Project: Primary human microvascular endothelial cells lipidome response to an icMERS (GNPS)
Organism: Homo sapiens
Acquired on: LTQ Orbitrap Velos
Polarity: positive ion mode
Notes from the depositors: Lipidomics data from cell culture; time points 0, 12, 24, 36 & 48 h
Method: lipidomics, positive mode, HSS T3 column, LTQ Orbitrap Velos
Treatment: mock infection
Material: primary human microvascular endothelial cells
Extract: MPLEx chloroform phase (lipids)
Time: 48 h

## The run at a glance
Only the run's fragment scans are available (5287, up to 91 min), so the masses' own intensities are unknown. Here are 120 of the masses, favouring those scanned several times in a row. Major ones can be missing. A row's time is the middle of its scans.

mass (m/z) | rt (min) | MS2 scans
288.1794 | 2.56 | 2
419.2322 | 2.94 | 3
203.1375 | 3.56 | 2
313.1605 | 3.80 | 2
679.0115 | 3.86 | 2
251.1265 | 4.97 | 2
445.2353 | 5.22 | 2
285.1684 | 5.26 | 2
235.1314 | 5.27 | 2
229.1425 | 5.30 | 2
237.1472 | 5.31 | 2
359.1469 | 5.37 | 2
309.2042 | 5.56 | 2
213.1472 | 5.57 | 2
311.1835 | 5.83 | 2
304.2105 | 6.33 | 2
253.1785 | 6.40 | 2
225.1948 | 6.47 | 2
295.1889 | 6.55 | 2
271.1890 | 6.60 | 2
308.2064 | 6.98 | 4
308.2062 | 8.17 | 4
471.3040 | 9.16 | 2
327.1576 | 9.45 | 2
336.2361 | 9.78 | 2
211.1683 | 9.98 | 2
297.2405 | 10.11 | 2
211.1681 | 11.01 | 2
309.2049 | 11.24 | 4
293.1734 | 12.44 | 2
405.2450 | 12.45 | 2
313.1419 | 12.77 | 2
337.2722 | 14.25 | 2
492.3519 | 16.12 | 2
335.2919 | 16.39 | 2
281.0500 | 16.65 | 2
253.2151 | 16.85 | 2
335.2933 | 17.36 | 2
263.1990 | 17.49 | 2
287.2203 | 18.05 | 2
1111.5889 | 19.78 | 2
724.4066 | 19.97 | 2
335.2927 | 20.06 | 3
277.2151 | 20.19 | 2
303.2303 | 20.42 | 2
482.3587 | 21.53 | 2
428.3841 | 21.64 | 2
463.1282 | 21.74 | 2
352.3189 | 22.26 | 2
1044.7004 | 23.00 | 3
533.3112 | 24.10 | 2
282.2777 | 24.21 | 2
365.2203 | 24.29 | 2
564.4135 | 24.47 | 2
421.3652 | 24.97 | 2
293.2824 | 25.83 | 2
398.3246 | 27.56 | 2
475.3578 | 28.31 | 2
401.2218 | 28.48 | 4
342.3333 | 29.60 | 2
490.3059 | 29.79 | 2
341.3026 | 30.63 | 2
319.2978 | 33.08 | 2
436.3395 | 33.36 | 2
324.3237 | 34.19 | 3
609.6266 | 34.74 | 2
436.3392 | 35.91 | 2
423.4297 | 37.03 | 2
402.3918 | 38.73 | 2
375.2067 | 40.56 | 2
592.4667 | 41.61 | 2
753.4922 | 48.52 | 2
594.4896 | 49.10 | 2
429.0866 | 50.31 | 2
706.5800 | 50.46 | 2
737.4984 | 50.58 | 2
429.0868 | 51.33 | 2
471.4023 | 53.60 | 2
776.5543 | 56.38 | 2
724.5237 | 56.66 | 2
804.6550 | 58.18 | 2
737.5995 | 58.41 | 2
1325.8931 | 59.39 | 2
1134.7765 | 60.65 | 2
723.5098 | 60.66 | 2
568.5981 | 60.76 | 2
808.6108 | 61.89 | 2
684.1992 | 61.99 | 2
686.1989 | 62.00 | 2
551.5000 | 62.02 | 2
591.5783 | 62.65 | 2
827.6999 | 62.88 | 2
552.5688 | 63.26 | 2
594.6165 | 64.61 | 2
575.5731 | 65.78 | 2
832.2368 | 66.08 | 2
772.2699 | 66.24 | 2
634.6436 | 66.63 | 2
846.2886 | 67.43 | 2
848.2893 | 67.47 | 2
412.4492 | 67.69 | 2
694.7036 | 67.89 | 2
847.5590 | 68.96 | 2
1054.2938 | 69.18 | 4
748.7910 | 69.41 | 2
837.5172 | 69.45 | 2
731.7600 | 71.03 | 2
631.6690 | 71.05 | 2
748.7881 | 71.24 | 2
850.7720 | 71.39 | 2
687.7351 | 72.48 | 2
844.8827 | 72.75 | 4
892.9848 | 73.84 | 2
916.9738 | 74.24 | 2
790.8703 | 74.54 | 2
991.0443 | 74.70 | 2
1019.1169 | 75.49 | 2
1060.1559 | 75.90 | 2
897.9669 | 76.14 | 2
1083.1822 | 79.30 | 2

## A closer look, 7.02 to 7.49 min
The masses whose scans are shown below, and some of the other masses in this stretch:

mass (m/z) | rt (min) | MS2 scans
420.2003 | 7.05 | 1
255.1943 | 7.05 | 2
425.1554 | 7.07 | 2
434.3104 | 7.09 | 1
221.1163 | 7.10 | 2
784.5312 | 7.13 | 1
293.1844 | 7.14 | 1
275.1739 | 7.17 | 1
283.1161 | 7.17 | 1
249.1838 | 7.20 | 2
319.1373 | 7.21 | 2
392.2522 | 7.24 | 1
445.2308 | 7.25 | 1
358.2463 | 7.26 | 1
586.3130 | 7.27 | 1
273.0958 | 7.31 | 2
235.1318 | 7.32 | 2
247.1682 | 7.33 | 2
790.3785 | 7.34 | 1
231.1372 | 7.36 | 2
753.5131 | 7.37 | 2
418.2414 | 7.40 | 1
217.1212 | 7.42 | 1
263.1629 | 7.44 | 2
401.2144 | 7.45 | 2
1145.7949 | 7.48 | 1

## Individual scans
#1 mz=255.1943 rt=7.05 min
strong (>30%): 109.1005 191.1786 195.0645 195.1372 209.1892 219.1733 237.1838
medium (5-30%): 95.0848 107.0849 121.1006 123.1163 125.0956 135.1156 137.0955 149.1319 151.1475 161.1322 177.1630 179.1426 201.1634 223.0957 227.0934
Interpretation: Ion C15H27O3+, likely [M+H]+ of C15H26O3; structure open. (p = 0.92).
Fragment ions: 237.1838 = C15H25O2+ loss of H2O | 219.1733 = C15H23O+ loss of 2 H2O | 209.1892 = C14H25O+ loss of CH2O2 | 201.1634 = C15H21+ loss of 3 H2O | 195.1372 = C12H19O2+ loss of C3H8O | 191.1786 = C14H23+ loss of CH2O2 + H2O | 179.1426 = C12H19O+ loss of C3H8O2 | 177.1630 = C13H21+ loss of C2H6O3 | 161.1322 = C12H17+ | 151.1475 = C11H19+ loss of C4H8O3 | 149.1319 = C11H17+ loss of C4H10O3 | 137.0955 = C9H13O+ loss of C6H14O2 | 135.1156 = C10H15+ loss of C5H12O3 | 125.0956 = C8H13O+ loss of C7H14O2 | 123.1163 = C9H15+ loss of C6H12O3 | 121.1006 = C9H13+ loss of C6H14O3 | 109.1005 = C8H13+ loss of C7H14O3 | 107.0849 = C8H11+ loss of C7H16O3 | 95.0848 = C7H11+ loss of C8H16O3

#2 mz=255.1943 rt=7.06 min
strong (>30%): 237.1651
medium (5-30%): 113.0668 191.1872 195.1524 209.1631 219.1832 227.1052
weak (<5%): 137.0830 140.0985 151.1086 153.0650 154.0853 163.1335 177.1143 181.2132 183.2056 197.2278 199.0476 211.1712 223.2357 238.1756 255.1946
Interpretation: Composition C15H27O3+; not identified further. This scan alone may not settle the call. Much of the strong signal is not assigned to this ion.

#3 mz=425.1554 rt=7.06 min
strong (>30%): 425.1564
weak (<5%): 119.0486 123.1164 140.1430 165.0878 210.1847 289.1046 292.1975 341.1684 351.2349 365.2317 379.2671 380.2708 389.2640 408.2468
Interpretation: Ion formula probably C22H26NaO7+. This ion alone may not settle the call.

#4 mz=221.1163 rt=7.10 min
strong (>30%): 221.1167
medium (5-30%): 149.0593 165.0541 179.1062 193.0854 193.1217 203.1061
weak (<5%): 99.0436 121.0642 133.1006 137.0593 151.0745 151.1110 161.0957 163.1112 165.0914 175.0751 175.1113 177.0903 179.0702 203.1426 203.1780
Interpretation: Composition C13H17O3+; not identified further. (p = 1.00).
Fragment ions: 221.1167 = C13H17O3+ (precursor) | 203.1061 = C13H15O2+ loss of H2O | 193.1217 = C12H17O2+ loss of CO | 193.0854 = C11H13O3+ loss of C2H4 | 179.1062 = C11H15O2+ loss of C2H2O | 177.0903 = C11H13O2+ loss of C2H4O | 175.1113 = C12H15O+ loss of CH2O2 | 165.0914 = C10H13O2+ loss of C3H4O | 165.0541 = C9H9O3+ loss of C4H8 | 163.1112 = C11H15O+ loss of C2H2O2 | 161.0957 = C11H13O+ loss of C2H4O2 | 151.1110 = C10H15O+ loss of C3H2O2 | 151.0745 = C9H11O2+ loss of C4H6O | 149.0593 = C9H9O2+ loss of C4H8O | 137.0593 = C8H9O2+ loss of C5H8O | 133.1006 = C10H13+ loss of C3H4O3 | 121.0642 = C8H9O+ loss of C5H8O2 | 99.0436 = C5H7O2+ loss of C8H10O

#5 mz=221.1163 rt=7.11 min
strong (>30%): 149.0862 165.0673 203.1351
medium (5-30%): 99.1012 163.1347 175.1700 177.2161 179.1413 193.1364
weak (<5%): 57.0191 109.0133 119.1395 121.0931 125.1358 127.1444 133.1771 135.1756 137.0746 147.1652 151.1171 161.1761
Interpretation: Ion formula probably C13H17O3+. This scan alone may not settle the call. Much of the strong signal is not assigned to this ion.

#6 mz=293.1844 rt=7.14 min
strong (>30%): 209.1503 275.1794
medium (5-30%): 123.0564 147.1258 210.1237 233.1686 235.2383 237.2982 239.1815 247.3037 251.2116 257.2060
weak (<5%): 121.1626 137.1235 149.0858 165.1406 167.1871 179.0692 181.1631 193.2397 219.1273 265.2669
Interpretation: Ion C16H25N2O3+, likely [M+H]+ of C16H24N2O3; structure open.

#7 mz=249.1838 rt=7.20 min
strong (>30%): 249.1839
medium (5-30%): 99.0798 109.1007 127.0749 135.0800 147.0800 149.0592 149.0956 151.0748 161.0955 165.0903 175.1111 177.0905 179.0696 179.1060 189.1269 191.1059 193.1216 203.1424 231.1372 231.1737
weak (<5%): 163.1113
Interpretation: Composition C16H25O2+; not identified further. (p = 1.00).
Fragment ions: 249.1839 = C16H25O2+ (precursor) | 231.1737 = C16H23O+ loss of H2O | 203.1424 = C14H19O+ loss of C2H6O | 193.1216 = C12H17O2+ loss of C4H8 | 191.1059 = C12H15O2+ loss of C4H10 | 189.1269 = C13H17O+ loss of C3H8O | 179.1060 = C11H15O2+ loss of C5H10 | 177.0905 = C11H13O2+ loss of C5H12 | 175.1111 = C12H15O+ loss of C4H10O | 165.0903 = C10H13O2+ loss of C6H12 | 163.1113 = C11H15O+ loss of C5H10O | 161.0955 = C11H13O+ loss of C5H12O | 151.0748 = C9H11O2+ loss of C7H14 | 149.0956 = C10H13O+ loss of C6H12O | 149.0592 = C9H9O2+ loss of C7H16 | 147.0800 = C10H11O+ loss of C6H14O | 135.0800 = C9H11O+ loss of C7H14O | 127.0749 = C7H11O2+ loss of C9H14 | 109.1007 = C8H13+ loss of C8H12O2 | 99.0798 = C6H11O+ loss of C10H14O

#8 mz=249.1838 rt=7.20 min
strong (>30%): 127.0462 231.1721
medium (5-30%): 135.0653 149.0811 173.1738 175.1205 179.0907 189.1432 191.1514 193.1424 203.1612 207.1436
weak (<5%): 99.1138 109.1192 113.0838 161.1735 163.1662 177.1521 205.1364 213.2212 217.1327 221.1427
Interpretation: Composition C16H25O2+; not identified further. This scan alone may not settle the call.

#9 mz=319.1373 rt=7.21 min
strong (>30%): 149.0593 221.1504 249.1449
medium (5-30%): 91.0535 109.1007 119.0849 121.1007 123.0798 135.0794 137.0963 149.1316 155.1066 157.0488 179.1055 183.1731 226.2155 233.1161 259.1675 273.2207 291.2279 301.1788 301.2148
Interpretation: Ion formula probably C14H23O8+. This scan alone may not settle the call.

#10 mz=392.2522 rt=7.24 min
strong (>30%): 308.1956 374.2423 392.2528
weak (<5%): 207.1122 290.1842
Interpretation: Ion C21H34N3O4+, likely [M+H]+ of C21H33N3O4; structure open. (p = 0.99). Class: Benzene and substituted derivatives.
Chance of each structure for C21H33N3O4 [M+H]+: CC(C)(C)C(=O)Nc1cc(NC(=O)C(C)(C)C)c(O)c(NC(=O)C(C)(C)C)c1 (in silico) 4% | CC(C)CC(=O)Nc1cc(NC(=O)CC(C)C)c(O)c(NC(=O)CC(C)C)c1 (in silico) 4% | CCCCC(=O)Nc1cc(NC(=O)CCCC)c(O)c(NC(=O)CCCC)c1 (in silico) 3% | other 89%
Fragment ions: 392.2528 = C21H34N3O4+ (precursor) | 374.2423 = C21H32N3O3+ loss of H2O | 308.1956 = C16H26N3O3+ loss of C5H8O

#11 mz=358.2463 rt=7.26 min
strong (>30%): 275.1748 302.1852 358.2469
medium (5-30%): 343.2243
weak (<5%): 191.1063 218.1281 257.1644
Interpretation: Ion C21H32N3O2+, likely [M+H]+ of C21H31N3O2; structure open. (p = 0.97).
Fragment ions: 358.2469 = C21H32N3O2+ (precursor) | 302.1852 = C17H24N3O2+ loss of C4H8 | 275.1748 = C16H23N2O2+ loss of C5H9N

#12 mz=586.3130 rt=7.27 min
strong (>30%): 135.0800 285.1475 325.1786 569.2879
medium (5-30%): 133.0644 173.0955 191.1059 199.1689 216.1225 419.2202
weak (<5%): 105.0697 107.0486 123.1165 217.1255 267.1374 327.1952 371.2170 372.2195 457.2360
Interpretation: Composition C36H44NO6+; not identified further. (p = 0.98). Class: Benzene and substituted derivatives.
Fragment ions: 569.2879 = C36H41O6+ loss of NH3 | 419.2202 = C27H31O4+ loss of C9H13NO2 | 325.1786 = C21H25O3+ | 285.1475 = C18H21O3+ | 216.1225 = C10H18NO4+ | 199.1689 = C12H23O2+ | 191.1059 = C12H15O2+ | 173.0955 = C12H13O+ | 135.0800 = C9H11O+ | 133.0644 = C9H9O+

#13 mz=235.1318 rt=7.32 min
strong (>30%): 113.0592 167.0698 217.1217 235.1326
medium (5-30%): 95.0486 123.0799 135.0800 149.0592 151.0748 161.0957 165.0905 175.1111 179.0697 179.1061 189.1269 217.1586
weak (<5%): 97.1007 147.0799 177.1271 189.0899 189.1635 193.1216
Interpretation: Composition C14H19O3+; not identified further. (p = 1.00).
Fragment ions: 235.1326 = C14H19O3+ (precursor) | 217.1217 = C14H17O2+ loss of H2O | 193.1216 = C12H17O2+ loss of C2H2O | 189.1269 = C13H17O+ loss of CH2O2 | 189.0899 = C12H13O2+ loss of C2H6O | 179.1061 = C11H15O2+ loss of C3H4O | 179.0697 = C10H11O3+ loss of C4H8 | 175.1111 = C12H15O+ loss of C2H4O2 | 167.0698 = C9H11O3+ loss of C5H8 | 165.0905 = C10H13O2+ loss of C4H6O | 161.0957 = C11H13O+ loss of C3H6O2 | 151.0748 = C9H11O2+ loss of C5H8O | 149.0592 = C9H9O2+ loss of C5H10O | 147.0799 = C10H11O+ loss of C4H8O2 | 135.0800 = C9H11O+ loss of C5H8O2 | 123.0799 = C8H11O+ loss of C6H8O2 | 113.0592 = C6H9O2+ loss of C8H10O | 95.0486 = C6H7O+ loss of C8H12O2

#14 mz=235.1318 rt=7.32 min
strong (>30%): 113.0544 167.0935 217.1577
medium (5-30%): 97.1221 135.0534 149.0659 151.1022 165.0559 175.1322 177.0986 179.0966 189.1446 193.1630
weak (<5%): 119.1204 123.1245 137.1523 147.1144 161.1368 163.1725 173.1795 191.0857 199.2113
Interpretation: Composition C14H19O3+; not identified further. This scan alone may not settle the call. Much of the strong signal is not assigned to this ion.

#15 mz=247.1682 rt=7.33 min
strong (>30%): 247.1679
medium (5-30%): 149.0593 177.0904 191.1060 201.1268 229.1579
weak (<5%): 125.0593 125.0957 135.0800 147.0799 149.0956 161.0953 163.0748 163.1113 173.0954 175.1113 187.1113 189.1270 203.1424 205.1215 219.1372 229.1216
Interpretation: Composition C16H23O2+; not identified further. (p = 1.00).
Fragment ions: 247.1679 = C16H23O2+ (precursor) | 229.1579 = C16H21O+ loss of H2O | 219.1372 = C14H19O2+ loss of C2H4 | 205.1215 = C13H17O2+ loss of C3H6 | 203.1424 = C14H19O+ loss of C2H4O | 201.1268 = C14H17O+ loss of C2H6O | 191.1060 = C12H15O2+ loss of C4H8 | 189.1270 = C13H17O+ loss of C3H6O | 187.1113 = C13H15O+ loss of C3H8O | 177.0904 = C11H13O2+ loss of C5H10 | 175.1113 = C12H15O+ loss of C4H8O | 173.0954 = C12H13O+ loss of C4H10O | 163.1113 = C11H15O+ loss of C5H8O | 163.0748 = C10H11O2+ loss of C6H12 | 161.0953 = C11H13O+ loss of C5H10O | 149.0956 = C10H13O+ loss of C6H10O | 149.0593 = C9H9O2+ loss of C7H14 | 147.0799 = C10H11O+ loss of C6H12O | 135.0800 = C9H11O+ loss of C7H12O | 125.0957 = C8H13O+ loss of C8H10O | 125.0593 = C7H9O2+ loss of C9H14

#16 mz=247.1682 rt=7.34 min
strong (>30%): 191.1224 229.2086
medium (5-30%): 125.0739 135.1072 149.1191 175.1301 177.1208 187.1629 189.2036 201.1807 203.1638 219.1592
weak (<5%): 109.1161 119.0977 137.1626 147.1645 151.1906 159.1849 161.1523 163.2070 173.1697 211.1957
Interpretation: Composition C16H23O2+; not identified further. This scan alone may not settle the call. Much of the strong signal is not assigned to this ion.

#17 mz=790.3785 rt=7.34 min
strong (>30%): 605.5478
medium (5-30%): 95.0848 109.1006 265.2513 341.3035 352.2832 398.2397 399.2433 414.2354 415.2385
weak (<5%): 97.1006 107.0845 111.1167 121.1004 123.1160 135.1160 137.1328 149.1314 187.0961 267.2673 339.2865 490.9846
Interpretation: Low-mass fragments fit 109.1006 C8H13+, 95.0848 C7H11+.

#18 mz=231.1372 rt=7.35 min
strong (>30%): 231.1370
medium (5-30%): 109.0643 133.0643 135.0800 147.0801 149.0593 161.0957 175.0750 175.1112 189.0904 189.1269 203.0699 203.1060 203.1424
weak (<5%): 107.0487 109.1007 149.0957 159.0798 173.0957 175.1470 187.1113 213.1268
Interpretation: Composition C15H19O2+; not identified further. (p = 0.99).
Fragment ions: 231.1370 = C15H19O2+ (precursor) | 213.1268 = C15H17O+ loss of H2O | 203.1424 = C14H19O+ loss of CO | 203.1060 = C13H15O2+ loss of C2H4 | 189.1269 = C13H17O+ loss of C2H2O | 189.0904 = C12H13O2+ loss of C3H6 | 187.1113 = C13H15O+ loss of C2H4O | 175.1470 = C13H19+ loss of C2O2 | 175.1112 = C12H15O+ loss of C3H4O | 175.0750 = C11H11O2+ loss of C4H8 | 173.0957 = C12H13O+ loss of C3H6O | 161.0957 = C11H13O+ loss of C4H6O | 159.0798 = C11H11O+ loss of C4H8O | 149.0957 = C10H13O+ loss of C5H6O | 149.0593 = C9H9O2+ loss of C6H10 | 147.0801 = C10H11O+ loss of C5H8O | 135.0800 = C9H11O+ loss of C6H8O | 133.0643 = C9H9O+ loss of C6H10O | 109.1007 = C8H13+ loss of C7H6O2 | 109.0643 = C7H9O+ loss of C8H10O | 107.0487 = C7H7O+ loss of C8H12O

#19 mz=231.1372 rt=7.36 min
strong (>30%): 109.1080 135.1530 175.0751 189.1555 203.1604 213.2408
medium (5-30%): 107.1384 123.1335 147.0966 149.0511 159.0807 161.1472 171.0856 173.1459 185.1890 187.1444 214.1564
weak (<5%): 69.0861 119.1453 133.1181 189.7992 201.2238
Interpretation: Ion formula probably C15H19O2+. Much of the strong signal is not assigned to this ion.

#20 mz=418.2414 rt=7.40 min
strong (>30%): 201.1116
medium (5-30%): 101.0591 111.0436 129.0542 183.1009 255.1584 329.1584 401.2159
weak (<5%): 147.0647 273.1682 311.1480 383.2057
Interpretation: [M+NH4]+ of C20H32O8. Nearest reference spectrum (AA-BD)2 cylic, O=C1CCCCC(=O)OCCCCOC(=O)CCCCC(=O)OCCCCO1; the fit is partial, so an isomer is as likely.
Fragment ions: 401.2159 = C20H33O8+ loss of NH3 | 255.1584 = C14H23O4+ loss of C6H13NO4 | 201.1116 = C10H17O4+ | 183.1009 = C10H15O3+ | 147.0647 = C6H11O4+ | 129.0542 = C6H9O3+ | 111.0436 = C6H7O2+ | 101.0591 = C5H9O2+

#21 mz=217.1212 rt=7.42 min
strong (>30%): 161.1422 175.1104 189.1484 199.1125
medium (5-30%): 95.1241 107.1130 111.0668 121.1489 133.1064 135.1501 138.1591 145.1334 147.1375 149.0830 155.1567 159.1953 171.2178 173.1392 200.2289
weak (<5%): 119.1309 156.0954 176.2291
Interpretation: Ion formula probably C14H17O2+.

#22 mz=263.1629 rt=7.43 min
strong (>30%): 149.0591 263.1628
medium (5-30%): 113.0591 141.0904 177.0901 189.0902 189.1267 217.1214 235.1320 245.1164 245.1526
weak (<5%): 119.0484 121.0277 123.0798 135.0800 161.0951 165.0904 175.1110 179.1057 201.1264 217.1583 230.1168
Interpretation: Ion C16H23O3+, likely [M+H]+ of C16H22O3; structure open. (p = 0.88).
Fragment ions: 263.1628 = C16H23O3+ (precursor) | 245.1526 = C16H21O2+ loss of H2O | 235.1320 = C14H19O3+ loss of C2H4 | 217.1214 = C14H17O2+ loss of C2H6O | 189.1267 = C13H17O+ loss of C3H6O2 | 189.0902 = C12H13O2+ loss of C4H10O | 177.0901 = C11H13O2+ loss of C5H10O | 175.1110 = C12H15O+ loss of C4H8O2 | 149.0591 = C9H9O2+ loss of C7H14O | 141.0904 = C8H13O2+ loss of C8H10O | 135.0800 = C9H11O+ loss of C7H12O2 | 121.0277 = C7H5O2+ loss of C9H18O | 113.0591 = C6H9O2+ loss of C10H14O

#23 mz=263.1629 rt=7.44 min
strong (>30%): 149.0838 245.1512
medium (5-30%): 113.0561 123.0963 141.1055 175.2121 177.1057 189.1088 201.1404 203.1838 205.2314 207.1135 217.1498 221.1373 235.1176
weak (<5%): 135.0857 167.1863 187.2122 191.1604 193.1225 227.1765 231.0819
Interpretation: Composition C16H23O3+; not identified further. This scan alone may not settle the call. Much of the strong signal is not assigned to this ion.

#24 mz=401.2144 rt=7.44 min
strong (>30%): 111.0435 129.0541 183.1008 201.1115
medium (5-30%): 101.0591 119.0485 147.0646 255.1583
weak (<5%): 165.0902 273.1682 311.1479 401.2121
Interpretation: Composition C20H33O8+; not identified further. (p = 1.00). Class: Carboxylic acids and derivatives.
Fragment ions: 401.2121 = C20H33O8+ (precursor) | 255.1583 = C14H23O4+ loss of C6H10O4 | 201.1115 = C10H17O4+ | 183.1008 = C10H15O3+ | 147.0646 = C6H11O4+ | 129.0541 = C6H9O3+ | 119.0485 = C8H7O+ | 111.0435 = C6H7O2+ | 101.0591 = C5H9O2+

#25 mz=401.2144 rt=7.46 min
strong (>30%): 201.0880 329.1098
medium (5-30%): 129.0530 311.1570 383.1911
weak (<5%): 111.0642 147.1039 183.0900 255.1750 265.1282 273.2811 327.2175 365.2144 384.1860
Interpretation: Composition C20H33O8+; not identified further. This scan alone may not settle the call. Much of the strong signal is not assigned to this ion.

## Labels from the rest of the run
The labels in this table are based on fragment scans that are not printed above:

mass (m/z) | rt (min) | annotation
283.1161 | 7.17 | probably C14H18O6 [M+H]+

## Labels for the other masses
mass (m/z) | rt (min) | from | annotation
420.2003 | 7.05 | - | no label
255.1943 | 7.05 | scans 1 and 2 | probably C15H26O3 [M+H]+
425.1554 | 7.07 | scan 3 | tentatively C22H26NaO7+
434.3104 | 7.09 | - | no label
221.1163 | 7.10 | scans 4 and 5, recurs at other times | C13H17O3+ (perhaps background, or a peak's tail)
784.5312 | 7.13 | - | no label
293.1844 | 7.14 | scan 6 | probably C16H24N2O3 [M+H]+
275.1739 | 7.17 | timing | probably [M+H-H2O]+ of the molecule that gives 293.1844 (C16H24N2O3)
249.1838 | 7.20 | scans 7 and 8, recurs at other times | C16H25O2+ (perhaps background, or a peak's tail)
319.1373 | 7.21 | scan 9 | tentatively C14H23O8+
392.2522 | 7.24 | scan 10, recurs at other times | probably C21H33N3O4 [M+H]+ (perhaps background, or a peak's tail)
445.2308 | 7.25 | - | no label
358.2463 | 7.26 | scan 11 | probably C21H31N3O2 [M+H]+
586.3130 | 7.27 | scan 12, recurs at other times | C36H44NO6+ (perhaps background, or a peak's tail)
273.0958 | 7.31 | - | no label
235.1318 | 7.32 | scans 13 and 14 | C14H19O3+
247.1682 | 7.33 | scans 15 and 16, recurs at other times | C16H23O2+ (perhaps background, or a peak's tail)
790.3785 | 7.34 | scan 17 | no label
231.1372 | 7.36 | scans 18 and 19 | C15H19O2+
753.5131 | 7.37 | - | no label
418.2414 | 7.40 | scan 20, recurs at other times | tentatively (AA-BD)2 cylic or an isomer, C20H32O8 [M+NH4]+, usually a lab contaminant (perhaps background, or a peak's tail)
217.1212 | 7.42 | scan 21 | tentatively C14H17O2+
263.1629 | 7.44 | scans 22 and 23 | probably C16H22O3 [M+H]+
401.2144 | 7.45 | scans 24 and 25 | C20H33O8+
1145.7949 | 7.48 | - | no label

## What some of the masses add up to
- At 7.14 min, 2 masses probably come from one molecule, C16H24N2O3: 293.1844 [M+H]+ and 275.1739 [M+H-H2O]+.